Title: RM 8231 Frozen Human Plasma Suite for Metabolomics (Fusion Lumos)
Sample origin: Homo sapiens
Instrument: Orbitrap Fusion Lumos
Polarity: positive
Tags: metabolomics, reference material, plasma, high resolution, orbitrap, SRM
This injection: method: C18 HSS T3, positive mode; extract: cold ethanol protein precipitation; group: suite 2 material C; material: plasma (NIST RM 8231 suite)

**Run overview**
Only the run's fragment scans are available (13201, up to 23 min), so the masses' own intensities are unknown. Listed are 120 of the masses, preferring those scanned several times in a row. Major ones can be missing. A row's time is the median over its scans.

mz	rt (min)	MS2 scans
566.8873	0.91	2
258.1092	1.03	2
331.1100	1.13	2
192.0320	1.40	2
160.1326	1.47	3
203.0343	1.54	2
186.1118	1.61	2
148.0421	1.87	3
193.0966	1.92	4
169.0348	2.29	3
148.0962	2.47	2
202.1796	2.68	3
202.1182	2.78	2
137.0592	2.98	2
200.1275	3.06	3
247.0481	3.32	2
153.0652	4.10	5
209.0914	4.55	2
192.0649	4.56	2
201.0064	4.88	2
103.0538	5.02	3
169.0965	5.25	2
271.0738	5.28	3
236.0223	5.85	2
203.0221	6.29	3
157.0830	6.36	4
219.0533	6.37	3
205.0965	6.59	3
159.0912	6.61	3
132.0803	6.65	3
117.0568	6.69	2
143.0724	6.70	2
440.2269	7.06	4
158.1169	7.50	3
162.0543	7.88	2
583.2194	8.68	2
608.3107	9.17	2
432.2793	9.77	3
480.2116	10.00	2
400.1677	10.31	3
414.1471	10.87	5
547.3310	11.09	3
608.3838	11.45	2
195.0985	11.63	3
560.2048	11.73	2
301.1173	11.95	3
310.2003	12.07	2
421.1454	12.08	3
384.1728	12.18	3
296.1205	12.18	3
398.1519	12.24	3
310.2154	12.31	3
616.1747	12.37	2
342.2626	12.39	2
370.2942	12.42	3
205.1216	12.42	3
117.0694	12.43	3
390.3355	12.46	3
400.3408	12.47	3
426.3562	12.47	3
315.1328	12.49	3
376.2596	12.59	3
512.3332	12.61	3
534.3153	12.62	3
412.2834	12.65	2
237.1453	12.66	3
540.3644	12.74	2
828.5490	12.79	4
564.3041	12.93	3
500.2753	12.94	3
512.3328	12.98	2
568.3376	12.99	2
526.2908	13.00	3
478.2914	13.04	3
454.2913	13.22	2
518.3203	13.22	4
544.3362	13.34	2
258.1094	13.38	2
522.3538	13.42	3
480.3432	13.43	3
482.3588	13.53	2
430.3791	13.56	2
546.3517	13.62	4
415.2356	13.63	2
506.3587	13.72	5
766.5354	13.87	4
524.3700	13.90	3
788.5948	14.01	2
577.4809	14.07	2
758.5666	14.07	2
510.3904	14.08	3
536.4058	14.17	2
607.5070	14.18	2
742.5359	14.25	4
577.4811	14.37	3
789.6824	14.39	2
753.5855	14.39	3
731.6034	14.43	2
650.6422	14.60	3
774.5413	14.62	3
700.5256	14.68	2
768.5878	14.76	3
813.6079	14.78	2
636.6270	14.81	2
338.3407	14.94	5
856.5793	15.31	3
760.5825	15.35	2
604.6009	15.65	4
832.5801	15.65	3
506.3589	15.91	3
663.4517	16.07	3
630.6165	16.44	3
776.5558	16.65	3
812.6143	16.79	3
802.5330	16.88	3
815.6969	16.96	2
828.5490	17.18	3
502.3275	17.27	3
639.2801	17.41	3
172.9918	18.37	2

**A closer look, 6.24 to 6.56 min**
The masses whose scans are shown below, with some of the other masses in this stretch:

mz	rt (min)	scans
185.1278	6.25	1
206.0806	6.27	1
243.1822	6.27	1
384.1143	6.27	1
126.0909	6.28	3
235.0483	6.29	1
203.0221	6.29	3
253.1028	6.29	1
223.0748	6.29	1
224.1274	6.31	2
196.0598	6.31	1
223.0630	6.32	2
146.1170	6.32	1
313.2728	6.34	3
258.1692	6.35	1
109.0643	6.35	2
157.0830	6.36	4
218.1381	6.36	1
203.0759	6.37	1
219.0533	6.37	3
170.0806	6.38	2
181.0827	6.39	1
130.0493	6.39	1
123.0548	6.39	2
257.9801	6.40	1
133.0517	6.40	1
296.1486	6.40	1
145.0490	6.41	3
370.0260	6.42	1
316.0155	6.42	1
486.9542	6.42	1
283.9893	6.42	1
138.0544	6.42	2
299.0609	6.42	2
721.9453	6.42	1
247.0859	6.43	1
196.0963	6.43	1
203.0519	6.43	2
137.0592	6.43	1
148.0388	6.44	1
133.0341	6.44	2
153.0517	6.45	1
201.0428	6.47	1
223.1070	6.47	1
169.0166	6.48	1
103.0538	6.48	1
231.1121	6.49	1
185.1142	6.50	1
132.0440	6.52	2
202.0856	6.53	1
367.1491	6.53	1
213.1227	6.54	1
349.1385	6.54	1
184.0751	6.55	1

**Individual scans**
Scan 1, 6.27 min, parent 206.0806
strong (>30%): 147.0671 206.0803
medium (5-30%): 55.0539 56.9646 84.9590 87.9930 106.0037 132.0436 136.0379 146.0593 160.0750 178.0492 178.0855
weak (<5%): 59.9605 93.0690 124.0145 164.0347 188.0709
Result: Ion formula C11H12NO3+; adduct and structure open. Confidence 0.99.
Peaks:
  55.0539 = C4H7+ loss of C7H5NO3
  93.0690 = C7H9+ loss of C4H3NO3
  132.0436 = C8H6NO+ loss of C3H6O2
  136.0379 = C7H6NO2+ loss of C4H6O
  146.0593 = C9H8NO+ loss of C2H4O2
  147.0671 = C9H9NO+•
  160.0750 = C10H10NO+ loss of CH2O2
  178.0492 = C9H8NO3+ loss of C2H4
  178.0855 = C10H12NO2+ loss of CO
  206.0803 = C11H12NO3+ (precursor)

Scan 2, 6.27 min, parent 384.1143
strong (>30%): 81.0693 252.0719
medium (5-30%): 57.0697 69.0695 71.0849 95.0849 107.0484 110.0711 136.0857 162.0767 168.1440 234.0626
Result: [M+H]+ of C14H17N5O8; best candidate, uncertain: S-N6-succinyladenosine, O=C(O)CC(Nc1ncnc2c1ncn2C1OC(CO)C(O)C1O)C(=O)O. Confidence 0.60.
Candidates for C14H17N5O8 [M+H]+, with the chance of each:
  S-N6-succinyladenosine, O=C(O)CC(Nc1ncnc2c1ncn2C1OC(CO)C(O)C1O)C(=O)O (0.60)
  other (0.40)
Peaks:
  57.0697 = C4H9+
  69.0695 = C5H9+
  71.0849 = C5H11+
  81.0693 = C6H9+
  95.0849 = C7H11+
  107.0484 = C7H7O+
  110.0711 = C5H8N3+
  136.0857 = C7H10N3+
  162.0767 = C7H8N5+
  234.0626 = C11H10N2O4+•
  252.0719 = C9H10N5O4+ loss of C5H8O4

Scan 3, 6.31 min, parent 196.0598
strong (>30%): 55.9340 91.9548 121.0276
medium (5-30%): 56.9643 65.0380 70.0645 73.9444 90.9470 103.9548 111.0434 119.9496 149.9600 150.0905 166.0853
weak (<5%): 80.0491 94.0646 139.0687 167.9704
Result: Ion formula C9H10NO4+; adduct and structure open. Confidence 1.00.
Peaks:
  65.0380 = C5H5+ loss of C4H5NO4
  80.0491 = C5H6N+ loss of C4H4O4
  94.0646 = C6H8N+ loss of C3H2O4
  111.0434 = C6H7O2+ loss of C3H3NO2
  121.0276 = C7H5O2+ loss of C2H5NO2

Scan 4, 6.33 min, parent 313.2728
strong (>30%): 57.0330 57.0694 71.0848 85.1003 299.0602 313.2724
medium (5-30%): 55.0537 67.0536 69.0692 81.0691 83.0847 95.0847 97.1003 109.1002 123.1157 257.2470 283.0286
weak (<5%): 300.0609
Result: [M+H-H2O]+ of MG 16:0, C19H38O4. Confidence 0.91.
Peaks:
  55.0537 = C4H7+
  57.0330 = C3H5O+
  57.0694 = C4H9+
  67.0536 = C5H7+
  69.0692 = C5H9+
  71.0848 = C5H11+
  81.0691 = C6H9+
  83.0847 = C6H11+
  85.1003 = C6H13+
  95.0847 = C7H11+
  97.1003 = C7H13+
  109.1002 = C8H13+
  123.1157 = C9H15+ loss of C10H22O3
  313.2724 = C19H37O3+ (precursor)

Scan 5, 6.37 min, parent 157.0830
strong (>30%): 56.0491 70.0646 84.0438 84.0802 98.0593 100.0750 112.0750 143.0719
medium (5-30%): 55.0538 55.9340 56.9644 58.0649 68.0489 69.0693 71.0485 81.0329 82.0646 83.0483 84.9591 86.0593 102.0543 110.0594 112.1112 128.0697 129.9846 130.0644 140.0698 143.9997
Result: By mass alone: 128.0697 C6H10NO2+, 112.0750 C6H10NO+, 110.0594 C6H8NO+, 102.0543 C4H8NO2+, 100.0750 C5H10NO+, 98.0593 C5H8NO+, 86.0593 C4H8NO+, 84.0802 C5H10N+, 84.0438 C4H6NO+, 83.0483 C5H7O+, 82.0646 C5H8N+, 81.0329 C5H5O+. Often a marker: 84.0802 (lysine or pipecolate immonium), 84.0438 (glutamate or glutamine fragment); isomers are possible. No confident formula. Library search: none.

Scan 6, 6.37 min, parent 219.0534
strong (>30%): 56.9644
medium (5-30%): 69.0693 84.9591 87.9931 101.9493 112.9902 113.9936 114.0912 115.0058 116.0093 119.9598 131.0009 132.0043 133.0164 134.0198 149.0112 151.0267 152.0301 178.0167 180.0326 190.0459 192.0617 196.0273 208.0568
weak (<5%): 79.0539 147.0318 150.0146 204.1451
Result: Likely calcium adduct ion: CaC7H15O5+. A better scan would help confirm this. Confidence 0.95.

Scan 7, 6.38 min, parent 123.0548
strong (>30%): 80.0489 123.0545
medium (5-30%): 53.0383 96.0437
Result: Neutral formula C6H6N2O ([M+H]+); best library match Nicotinamide, SMILES NC(=O)c1cccnc1. Belongs to Organoheterocyclic compounds > Pyridines and derivatives.
Peaks:
  53.0383 = C4H5+ loss of C2H2N2O
  80.0489 = C5H6N+ loss of HNCO
  96.0437 = C5H6NO+ loss of HCN
  123.0545 = C6H7N2O+ (precursor)

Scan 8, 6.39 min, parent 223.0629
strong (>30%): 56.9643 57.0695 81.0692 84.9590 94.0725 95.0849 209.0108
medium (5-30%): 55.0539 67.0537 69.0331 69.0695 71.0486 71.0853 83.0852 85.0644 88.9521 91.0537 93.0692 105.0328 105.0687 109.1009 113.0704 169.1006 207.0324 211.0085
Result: By mass alone: 105.0687 C8H9+, 95.0849 C7H11+, 93.0692 C7H9+, 91.0537 C7H7+, 85.0644 C5H9O+, 83.0852 C6H11+, 81.0692 C6H9+, 71.0853 C5H11+, 71.0486 C4H7O+, 69.0695 C5H9+, 69.0331 C4H5O+, 67.0537 C5H7+, 57.0695 C4H9+, 55.0539 C4H7+. No confident formula. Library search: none.

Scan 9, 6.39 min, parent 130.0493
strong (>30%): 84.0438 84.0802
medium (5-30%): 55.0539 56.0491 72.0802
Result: Likely formula C5H7NO3 ([M+H]+, ion C5H8NO3+). Some main peaks are unassigned, so the spectrum may be mixed.

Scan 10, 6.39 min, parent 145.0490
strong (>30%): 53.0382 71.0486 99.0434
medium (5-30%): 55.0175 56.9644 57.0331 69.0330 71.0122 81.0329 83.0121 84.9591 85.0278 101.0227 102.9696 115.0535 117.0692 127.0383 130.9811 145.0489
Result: Ion formula C6H9O4+; adduct and structure open. Confidence 1.00.
Peaks:
  53.0382 = C4H5+ loss of C2H4O4
  55.0175 = C3H3O+ loss of C3H6O3
  57.0331 = C3H5O+ loss of C3H4O3
  69.0330 = C4H5O+ loss of C2H4O3
  71.0122 = C3H3O2+ loss of C3H6O2
  71.0486 = C4H7O+ loss of C2H2O3
  81.0329 = C5H5O+ loss of CH2O2 + H2O
  83.0121 = C4H3O2+ loss of C2H6O2
  85.0278 = C4H5O2+ loss of C2H4O2
  99.0434 = C5H7O2+ loss of CH2O2
  101.0227 = C4H5O3+ loss of C2H4O
  127.0383 = C6H7O3+ loss of H2O
  145.0489 = C6H9O4+ (precursor)

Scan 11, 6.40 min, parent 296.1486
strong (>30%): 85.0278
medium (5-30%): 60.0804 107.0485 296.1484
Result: Ion formula C15H22NO5+; adduct and structure open. Confidence 1.00. Likely class: Fatty Acyls.
Candidates for C15H21NO5 [M+H]+, with the chance of each:
  4-hydroxyphenylacetoylcarnitine, C[N+](C)(C)CC(CC(=O)[O-])OC(=O)Cc1ccc(O)cc1 (0.28)
  C[N+](C)(C)CC(CC(=O)[O-])OC(=O)Cc1cccc(O)c1 (in silico) (0.03)
  other (0.69)
Peaks:
  60.0804 = C3H10N+
  85.0278 = C4H5O2+
  107.0485 = C7H7O+ loss of C8H15NO4
  296.1484 = C15H22NO5+ (precursor)

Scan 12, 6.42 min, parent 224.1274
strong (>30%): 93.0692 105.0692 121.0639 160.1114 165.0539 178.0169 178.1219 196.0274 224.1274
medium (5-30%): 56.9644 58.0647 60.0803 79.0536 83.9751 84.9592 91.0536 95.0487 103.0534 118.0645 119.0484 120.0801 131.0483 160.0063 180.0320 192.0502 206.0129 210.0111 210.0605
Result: Ion formula C12H18NO3+; adduct and structure open. Confidence 0.99.
Peaks:
  58.0647 = C3H8N+ loss of C9H10O3
  60.0803 = C3H10N+ loss of C9H8O3
  79.0536 = C6H7+ loss of C6H11NO3
  91.0536 = C7H7+ loss of C5H11NO3
  93.0692 = C7H9+ loss of C5H9NO3
  95.0487 = C6H7O+ loss of C6H11NO2
  103.0534 = C8H7+ loss of C4H11NO3
  105.0692 = C8H9+ loss of C4H9NO3
  118.0645 = C8H8N+ loss of C4H10O3
  119.0484 = C8H7O+ loss of C4H11NO2
  120.0801 = C8H10N+ loss of C4H8O3
  121.0639 = C8H9O+ loss of C4H9NO2
  131.0483 = C9H7O+
  160.1114 = C11H14N+ loss of CH2O2 + H2O
  165.0539 = C9H9O3+ loss of C3H9N
  178.1219 = C11H16NO+ loss of CH2O2
  224.1274 = C12H18NO3+ (precursor)

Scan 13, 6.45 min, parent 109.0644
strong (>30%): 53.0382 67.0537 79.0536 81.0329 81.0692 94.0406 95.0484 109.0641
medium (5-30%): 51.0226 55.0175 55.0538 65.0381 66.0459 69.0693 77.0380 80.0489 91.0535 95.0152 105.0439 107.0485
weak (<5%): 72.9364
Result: Ion formula C7H9O+; adduct and structure open. Confidence 1.00.
Peaks:
  51.0226 = C4H3+ loss of C3H6O
  53.0382 = C4H5+ loss of C3H4O
  55.0175 = C3H3O+ loss of C4H6
  55.0538 = C4H7+ loss of C3H2O
  65.0381 = C5H5+ loss of C2H4O
  67.0537 = C5H7+ loss of C2H2O
  77.0380 = C6H5+ loss of CH4O
  79.0536 = C6H7+ loss of CH2O
  81.0329 = C5H5O+ loss of C2H4
  81.0692 = C6H9+ loss of CO
  91.0535 = C7H7+ loss of H2O
  94.0406 = C6H6O+•
  95.0484 = C6H7O+ loss of CH2
  109.0641 = C7H9O+ (precursor)

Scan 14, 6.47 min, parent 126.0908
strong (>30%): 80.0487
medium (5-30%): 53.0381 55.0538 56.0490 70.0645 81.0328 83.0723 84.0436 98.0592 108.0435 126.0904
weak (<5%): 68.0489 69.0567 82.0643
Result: Ion formula C7H12NO+; adduct and structure open. Confidence 0.99.
Peaks:
  53.0381 = C4H5+ loss of C3H7NO
  55.0538 = C4H7+ loss of C3H5NO
  56.0490 = C3H6N+ loss of C4H6O
  68.0489 = C4H6N+ loss of C3H6O
  70.0645 = C4H8N+ loss of C3H4O
  80.0487 = C5H6N+ loss of C2H6O
  81.0328 = C5H5O+ loss of C2H7N
  82.0643 = C5H8N+ loss of C2H4O
  84.0436 = C4H6NO+ loss of C3H6
  98.0592 = C5H8NO+ loss of C2H4
  126.0904 = C7H12NO+ (precursor)

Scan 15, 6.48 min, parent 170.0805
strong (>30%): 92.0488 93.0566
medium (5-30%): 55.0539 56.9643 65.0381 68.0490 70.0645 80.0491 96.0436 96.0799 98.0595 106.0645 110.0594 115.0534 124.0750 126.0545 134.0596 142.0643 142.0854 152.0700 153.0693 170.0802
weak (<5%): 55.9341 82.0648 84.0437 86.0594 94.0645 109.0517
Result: Likely formula C8H11NO3 ([M+H]+, ion C8H12NO3+). Confidence 0.71.
Candidates for C8H11NO3 [M+H]+, with the chance of each:
  pyridoxine, Cc1ncc(CO)c(CO)c1O (0.12)
  2-hydroxy-1-[1-(2-hydroxyethyl)pyrrol-2-yl]ethanone, O=C(CO)c1cccn1CCO (0.06)
  7-(hydroxymethyl)-2,3-dihydro-1H-pyrrolizine-1,2-diol, OCc1ccn2c1C(O)C(O)C2 (0.04)
  other (0.78)
Peaks:
  55.0539 = C4H7+ loss of C4H5NO3
  65.0381 = C5H5+ loss of C3H7NO3
  68.0490 = C4H6N+ loss of C4H6O3
  70.0645 = C4H8N+ loss of C4H4O3
  80.0491 = C5H6N+ loss of C3H6O3
  82.0648 = C5H8N+ loss of C3H4O3
  84.0437 = C4H6NO+ loss of C4H6O2
  86.0594 = C4H8NO+ loss of C4H4O2
  92.0488 = C6H6N+ loss of C2H6O3
  93.0566 = C6H7N+•
  94.0645 = C6H8N+ loss of C2H4O3
  96.0436 = C5H6NO+ loss of C3H6O2
  96.0799 = C6H10N+ loss of C2H2O3
  98.0595 = C5H8NO+ loss of C3H4O2
  106.0645 = C7H8N+ loss of CH2O2 + H2O
  110.0594 = C6H8NO+ loss of C2H4O2
  124.0750 = C7H10NO+ loss of CH2O2
  126.0545 = C6H8NO2+ loss of C2H4O
  134.0596 = C8H8NO+ loss of 2 H2O
  142.0854 = C7H12NO2+ loss of CO
  152.0700 = C8H10NO2+ loss of H2O
  170.0802 = C8H12NO3+ (precursor)

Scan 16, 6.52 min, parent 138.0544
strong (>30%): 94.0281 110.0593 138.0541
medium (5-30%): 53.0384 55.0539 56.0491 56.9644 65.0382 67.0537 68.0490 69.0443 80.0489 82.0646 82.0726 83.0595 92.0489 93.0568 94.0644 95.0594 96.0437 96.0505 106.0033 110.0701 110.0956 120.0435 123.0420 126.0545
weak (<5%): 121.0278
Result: Ion formula C7H8NO2+; adduct and structure open. Confidence 0.99.
Peaks:
  53.0384 = C4H5+ loss of C3H3NO2
  55.0539 = C4H7+ loss of C3HNO2
  56.0491 = C3H6N+ loss of C4H2O2
  65.0382 = C5H5+ loss of C2H3NO2
  67.0537 = C5H7+ loss of C2HNO2
  68.0490 = C4H6N+ loss of C3H2O2
  80.0489 = C5H6N+ loss of C2H2O2
  82.0646 = C5H8N+ loss of C2O2
  92.0489 = C6H6N+ loss of CH2O2
  94.0281 = C5H4NO+ loss of C2H4O
  94.0644 = C6H8N+ loss of CO2
  96.0437 = C5H6NO+ loss of C2H2O
  110.0593 = C6H8NO+ loss of CO
  120.0435 = C7H6NO+ loss of H2O
  121.0278 = C7H5O2+ loss of NH3
  138.0541 = C7H8NO2+ (precursor)

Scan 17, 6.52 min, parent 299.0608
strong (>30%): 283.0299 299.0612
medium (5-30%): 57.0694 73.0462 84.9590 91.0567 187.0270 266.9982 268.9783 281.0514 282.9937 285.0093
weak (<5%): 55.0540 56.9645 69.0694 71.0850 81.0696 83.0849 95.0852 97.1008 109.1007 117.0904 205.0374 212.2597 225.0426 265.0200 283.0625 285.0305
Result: By mass alone: 97.1008 C7H13+, 95.0852 C7H11+, 83.0849 C6H11+, 81.0696 C6H9+, 71.0850 C5H11+, 69.0694 C5H9+, 57.0694 C4H9+, 55.0540 C4H7+. No confident formula. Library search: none.

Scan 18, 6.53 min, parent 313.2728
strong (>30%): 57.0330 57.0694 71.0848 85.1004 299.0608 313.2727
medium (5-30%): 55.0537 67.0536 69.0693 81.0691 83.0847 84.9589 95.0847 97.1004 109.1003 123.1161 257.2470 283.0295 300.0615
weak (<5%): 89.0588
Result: A weak lead: MG 16:0, C19H38O4, [M+H-H2O]+. Confidence 0.63.
Peaks:
  55.0537 = C4H7+
  57.0330 = C3H5O+
  57.0694 = C4H9+
  67.0536 = C5H7+
  69.0693 = C5H9+
  71.0848 = C5H11+
  81.0691 = C6H9+
  83.0847 = C6H11+
  85.1004 = C6H13+
  95.0847 = C7H11+
  97.1004 = C7H13+
  109.1003 = C8H13+
  123.1161 = C9H15+ loss of C10H22O3
  313.2727 = C19H37O3+ (precursor)

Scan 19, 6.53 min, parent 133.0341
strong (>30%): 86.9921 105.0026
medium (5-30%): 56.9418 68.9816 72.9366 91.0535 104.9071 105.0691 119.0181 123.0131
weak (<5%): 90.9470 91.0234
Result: Likely magnesium adduct ion: MgC3H9O4+. Confidence 0.97.

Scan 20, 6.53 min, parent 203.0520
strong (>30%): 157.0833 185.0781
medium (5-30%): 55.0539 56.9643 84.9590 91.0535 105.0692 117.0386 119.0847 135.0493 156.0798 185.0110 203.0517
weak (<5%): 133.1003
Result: Tentative composition C6H12NaO6+. The call may need more than this one scan. Some main peaks are unassigned, so the spectrum may be mixed.

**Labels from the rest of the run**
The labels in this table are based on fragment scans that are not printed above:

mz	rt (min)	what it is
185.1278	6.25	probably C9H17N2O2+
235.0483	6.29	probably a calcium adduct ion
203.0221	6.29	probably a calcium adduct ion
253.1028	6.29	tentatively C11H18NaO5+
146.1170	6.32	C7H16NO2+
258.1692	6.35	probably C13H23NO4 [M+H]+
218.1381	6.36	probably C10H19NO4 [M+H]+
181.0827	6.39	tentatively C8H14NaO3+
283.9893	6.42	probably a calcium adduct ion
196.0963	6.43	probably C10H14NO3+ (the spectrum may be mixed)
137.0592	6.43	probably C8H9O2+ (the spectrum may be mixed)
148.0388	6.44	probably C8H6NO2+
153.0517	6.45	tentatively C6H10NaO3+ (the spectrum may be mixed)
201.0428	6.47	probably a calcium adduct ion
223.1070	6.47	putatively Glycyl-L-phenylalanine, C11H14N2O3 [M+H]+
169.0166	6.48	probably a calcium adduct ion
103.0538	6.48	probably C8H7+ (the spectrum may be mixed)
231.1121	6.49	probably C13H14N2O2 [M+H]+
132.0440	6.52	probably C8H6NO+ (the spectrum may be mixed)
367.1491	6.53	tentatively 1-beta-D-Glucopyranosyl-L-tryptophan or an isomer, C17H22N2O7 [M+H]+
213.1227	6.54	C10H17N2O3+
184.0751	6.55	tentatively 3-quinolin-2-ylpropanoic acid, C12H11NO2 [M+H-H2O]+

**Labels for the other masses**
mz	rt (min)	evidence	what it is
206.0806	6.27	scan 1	C11H12NO3+
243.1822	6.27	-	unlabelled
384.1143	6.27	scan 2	tentatively S-N6-succinyladenosine, C14H17N5O8 [M+H]+
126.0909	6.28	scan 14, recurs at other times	C7H12NO+ (perhaps background, or a peak's tail)
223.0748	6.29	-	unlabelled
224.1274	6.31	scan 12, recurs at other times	C12H18NO3+ (perhaps background, or a peak's tail)
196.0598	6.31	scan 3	C9H10NO4+
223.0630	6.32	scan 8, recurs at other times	unlabelled (perhaps background, or a peak's tail)
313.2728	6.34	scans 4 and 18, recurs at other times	MG 16:0, C19H38O4 [M+H-H2O]+ (perhaps background, or a peak's tail)
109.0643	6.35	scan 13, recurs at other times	C7H9O+ (perhaps background, or a peak's tail)
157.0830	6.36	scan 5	unlabelled
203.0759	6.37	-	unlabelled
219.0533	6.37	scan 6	probably a calcium adduct ion
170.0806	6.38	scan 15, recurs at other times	probably C8H11NO3 [M+H]+ (perhaps background, or a peak's tail)
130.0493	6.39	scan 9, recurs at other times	probably C5H7NO3 [M+H]+ (the spectrum may be mixed) (perhaps background, or a peak's tail)
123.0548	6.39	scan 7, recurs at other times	putatively Nicotinamide, C6H6N2O [M+H]+ (perhaps background, or a peak's tail)
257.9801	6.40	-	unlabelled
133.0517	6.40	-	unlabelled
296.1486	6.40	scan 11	C15H22NO5+
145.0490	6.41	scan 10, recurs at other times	C6H9O4+ (perhaps background, or a peak's tail)
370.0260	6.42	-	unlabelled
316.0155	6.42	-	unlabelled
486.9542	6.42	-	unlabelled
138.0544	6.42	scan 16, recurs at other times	C7H8NO2+ (perhaps background, or a peak's tail)
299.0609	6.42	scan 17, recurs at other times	unlabelled (perhaps background, or a peak's tail)
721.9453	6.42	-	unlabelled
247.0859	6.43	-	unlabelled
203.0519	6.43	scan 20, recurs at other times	tentatively C6H12NaO6+ (the spectrum may be mixed) (perhaps background, or a peak's tail)
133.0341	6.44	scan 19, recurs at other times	probably a magnesium adduct ion (perhaps background, or a peak's tail)
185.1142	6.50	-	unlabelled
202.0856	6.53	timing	probably [M+H]+ of the molecule that gives 184.0751 (tentatively 3-quinolin-2-ylpropanoic acid)
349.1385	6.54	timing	probably [M+H-H2O]+ of the molecule that gives 367.1491 (tentatively 1-beta-D-Glucopyranosyl-L-tryptophan or an isomer)

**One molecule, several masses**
- At 6.53 min, 2 masses probably come from one molecule, tentatively 1-beta-D-Glucopyranosyl-L-tryptophan or an isomer (C17H22N2O7): 367.1491 [M+H]+ and 349.1385 [M+H-H2O]+.
- At 6.55 min, 2 masses probably come from one molecule, tentatively 3-quinolin-2-ylpropanoic acid (C12H11NO2): 184.0751 [M+H-H2O]+ and 202.0856 [M+H]+.